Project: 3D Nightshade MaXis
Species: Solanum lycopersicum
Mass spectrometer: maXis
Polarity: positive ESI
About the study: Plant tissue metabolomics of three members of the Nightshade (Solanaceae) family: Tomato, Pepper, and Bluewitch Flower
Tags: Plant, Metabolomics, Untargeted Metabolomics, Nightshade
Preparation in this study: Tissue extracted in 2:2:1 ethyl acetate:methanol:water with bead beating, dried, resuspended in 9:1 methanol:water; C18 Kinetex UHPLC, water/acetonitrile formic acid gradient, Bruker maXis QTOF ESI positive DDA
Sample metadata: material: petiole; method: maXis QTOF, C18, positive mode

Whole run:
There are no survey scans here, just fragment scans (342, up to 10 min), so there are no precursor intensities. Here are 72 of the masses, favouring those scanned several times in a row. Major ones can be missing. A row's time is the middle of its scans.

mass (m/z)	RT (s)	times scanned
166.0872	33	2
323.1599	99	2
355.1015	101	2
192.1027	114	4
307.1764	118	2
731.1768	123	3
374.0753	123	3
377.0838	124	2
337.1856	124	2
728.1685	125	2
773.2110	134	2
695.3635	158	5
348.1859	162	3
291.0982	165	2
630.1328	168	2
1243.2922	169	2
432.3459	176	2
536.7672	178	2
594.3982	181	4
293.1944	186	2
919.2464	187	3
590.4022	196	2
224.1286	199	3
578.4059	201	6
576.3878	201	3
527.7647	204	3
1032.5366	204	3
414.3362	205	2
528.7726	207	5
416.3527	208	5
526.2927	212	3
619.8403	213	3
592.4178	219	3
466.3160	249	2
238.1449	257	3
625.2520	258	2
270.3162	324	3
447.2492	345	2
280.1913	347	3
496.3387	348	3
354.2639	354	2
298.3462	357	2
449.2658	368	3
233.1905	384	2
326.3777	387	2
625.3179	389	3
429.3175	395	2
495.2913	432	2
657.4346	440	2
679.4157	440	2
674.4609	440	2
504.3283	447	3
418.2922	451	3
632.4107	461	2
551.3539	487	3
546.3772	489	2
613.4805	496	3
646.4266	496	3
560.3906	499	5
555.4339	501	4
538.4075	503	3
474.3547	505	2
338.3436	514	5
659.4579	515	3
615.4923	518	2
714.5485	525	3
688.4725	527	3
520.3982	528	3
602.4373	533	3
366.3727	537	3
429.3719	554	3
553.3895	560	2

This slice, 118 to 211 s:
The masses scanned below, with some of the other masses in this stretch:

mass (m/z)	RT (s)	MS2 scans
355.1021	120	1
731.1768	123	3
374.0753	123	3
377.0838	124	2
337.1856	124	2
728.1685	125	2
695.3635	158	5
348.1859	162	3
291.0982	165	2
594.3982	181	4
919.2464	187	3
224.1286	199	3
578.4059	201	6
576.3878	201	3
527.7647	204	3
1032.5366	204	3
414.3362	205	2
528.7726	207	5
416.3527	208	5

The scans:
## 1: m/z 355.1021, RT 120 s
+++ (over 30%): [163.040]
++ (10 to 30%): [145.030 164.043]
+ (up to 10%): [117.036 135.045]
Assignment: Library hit: Chlorogenic Acid; C16H18O9; [M+H]+; O=C(C=Cc1ccc(O)c(O)c1)OC1CC(O)(C(=O)O)CC(O)C1O. The spectrum does not separate it from Cryptochlorogenic acid (O=C(C=Cc1ccc(O)c(O)c1)OC1C(O)CC(O)(C(=O)O)CC1O). Class: Organooxygen compounds.
Peak assignments: 135.045 C8H7O2+; 145.030 C9H5O2+; 163.040 C9H7O3+

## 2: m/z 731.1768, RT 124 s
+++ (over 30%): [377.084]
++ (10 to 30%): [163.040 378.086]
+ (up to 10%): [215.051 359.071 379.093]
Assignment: Appears at about the same time as scan 1, and together they fit one molecule, C16H18O9, as [M+H]+ there and [2M+Na]+ here. That would make the ion C32H36NaO18+.
Peak assignments: 163.040 C9H7O3+

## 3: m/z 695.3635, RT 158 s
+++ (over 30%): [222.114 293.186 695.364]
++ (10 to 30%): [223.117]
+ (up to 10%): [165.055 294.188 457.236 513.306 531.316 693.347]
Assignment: Likely formula C37H50N4O9 ([M+H]+, ion C37H51N4O9+). (p = 0.99). Likely class: Phenols.
Chance of each structure for C37H50N4O9 [M+H]+: NCCCN(CCCCN(CCCNC(=O)CCc1ccc(O)c(O)c1)C(=O)CCc1ccc(O)c(O)c1)C(=O)CCc1ccc(O)c(O)c1: 19%; O=C(CCc1ccc(O)c(O)c1)NCCCNCCCCN(CCCNC(=O)CCc1ccc(O)c(O)c1)C(=O)CCc1ccc(O)c(O)c1 (in silico): 19%; something else: 62%
Peak assignments: 165.055 C9H9O3+; 222.114 C12H16NO3+; 293.186 C16H25N2O3+; 457.236 C25H33N2O6+; 695.364 C37H51N4O9+ (precursor)

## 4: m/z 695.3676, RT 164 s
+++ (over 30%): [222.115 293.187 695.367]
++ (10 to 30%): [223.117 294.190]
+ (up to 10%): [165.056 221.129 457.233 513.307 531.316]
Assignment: Likely formula C37H50N4O9 ([M+H]+, ion C37H51N4O9+). (p = 0.99). Likely class: Phenols.
Chance of each structure for C37H50N4O9 [M+H]+: NCCCN(CCCCN(CCCNC(=O)CCc1ccc(O)c(O)c1)C(=O)CCc1ccc(O)c(O)c1)C(=O)CCc1ccc(O)c(O)c1: 19%; O=C(CCc1ccc(O)c(O)c1)NCCCNCCCCN(CCCNC(=O)CCc1ccc(O)c(O)c1)C(=O)CCc1ccc(O)c(O)c1 (in silico): 19%; something else: 62%
Peak assignments: 165.056 C9H9O3+; 221.129 C12H17N2O2+; 222.115 C12H16NO3+; 293.187 C16H25N2O3+; 695.367 C37H51N4O9+ (precursor)

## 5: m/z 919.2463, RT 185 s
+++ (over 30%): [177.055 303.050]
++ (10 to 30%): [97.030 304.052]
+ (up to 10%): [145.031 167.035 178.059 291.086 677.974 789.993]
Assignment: Ion formula C42H47O23+; adduct and structure open. (p = 1.00). Likely class: Flavonoids.
Peak assignments: 97.030 C5H5O2+; 167.035 C8H7O4+; 177.055 C10H9O3+; 303.050 C15H11O7+

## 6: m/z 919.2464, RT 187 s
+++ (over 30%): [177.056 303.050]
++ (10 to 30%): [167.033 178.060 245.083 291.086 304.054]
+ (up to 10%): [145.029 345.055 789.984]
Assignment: Ion formula C42H47O23+; adduct and structure open. (p = 1.00).
Peak assignments: 145.029 C9H5O2+; 177.056 C10H9O3+; 245.083 C14H13O4+; 303.050 C15H11O7+

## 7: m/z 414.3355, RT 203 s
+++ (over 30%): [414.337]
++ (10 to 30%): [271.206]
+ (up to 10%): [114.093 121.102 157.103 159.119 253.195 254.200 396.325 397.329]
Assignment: [M+H]+, C27H43NO2, CC1CCC2(NC1)OC1CC3C4CC=C5CC(O)CCC5(C)C4CCC3(C)C1C2C, Solasodine [level 2] Regioisomers cannot be ruled out by MS2.
Peak assignments: 157.103 C12H13+; 159.119 C12H15+; 253.195 C19H25+; 271.206 C19H27O+; 414.337 C27H44NO2+ (precursor)

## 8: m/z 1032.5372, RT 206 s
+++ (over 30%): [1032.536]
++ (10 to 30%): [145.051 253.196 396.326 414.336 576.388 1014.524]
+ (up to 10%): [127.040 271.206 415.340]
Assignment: Ion formula C50H82NO21+; adduct and structure open. (p = 0.96). Likely class: Steroids and steroid derivatives.
Peak assignments: 127.040 C6H7O3+; 145.051 C6H9O4+; 253.196 C19H25+; 271.206 C19H27O+; 1032.536 C50H82NO21+ (precursor)

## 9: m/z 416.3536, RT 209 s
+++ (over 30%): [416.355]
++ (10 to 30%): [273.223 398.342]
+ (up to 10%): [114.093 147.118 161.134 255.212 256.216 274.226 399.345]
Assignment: Putatively Tomatidine (C27H45NO2, [M+H]+): CC1CCC2(NC1)OC1CC3C4CCC5CC(O)CCC5(C)C4CCC3(C)C1C2C Isomers are not excluded.
Peak assignments: 114.093 C6H12NO+; 147.118 C11H15+; 161.134 C12H17+; 255.212 C19H27+; 273.223 C19H29O+; 398.342 C27H44NO+ (H2O lost); 416.355 C27H46NO2+ (precursor)

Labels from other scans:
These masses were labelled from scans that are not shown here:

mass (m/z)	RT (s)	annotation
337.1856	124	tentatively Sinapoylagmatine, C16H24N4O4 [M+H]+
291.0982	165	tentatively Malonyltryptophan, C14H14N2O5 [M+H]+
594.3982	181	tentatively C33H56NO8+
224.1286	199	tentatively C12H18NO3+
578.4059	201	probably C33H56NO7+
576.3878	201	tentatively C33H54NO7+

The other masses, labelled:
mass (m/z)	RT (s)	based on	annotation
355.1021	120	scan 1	putatively Chlorogenic Acid or an isomer, C16H18O9 [M+H]+
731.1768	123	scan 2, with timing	probably [2M+Na]+ of the molecule that gives 355.1021 (putatively Chlorogenic Acid or an isomer)
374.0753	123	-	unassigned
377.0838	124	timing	probably [M+Na]+ of the molecule that gives 355.1021 (putatively Chlorogenic Acid or an isomer)
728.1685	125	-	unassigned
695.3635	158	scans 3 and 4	probably C37H50N4O9 [M+H]+
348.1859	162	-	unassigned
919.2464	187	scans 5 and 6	C42H47O23+
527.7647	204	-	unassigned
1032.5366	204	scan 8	C50H82NO21+
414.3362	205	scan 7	putatively Solasodine, C27H43NO2 [M+H]+
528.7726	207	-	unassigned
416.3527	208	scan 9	putatively Tomatidine, C27H45NO2 [M+H]+

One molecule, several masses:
- At 120 s, 3 masses probably come from one molecule, putatively Chlorogenic Acid or an isomer (C16H18O9): 355.1021 [M+H]+, 377.0838 [M+Na]+ and 731.1768 [2M+Na]+.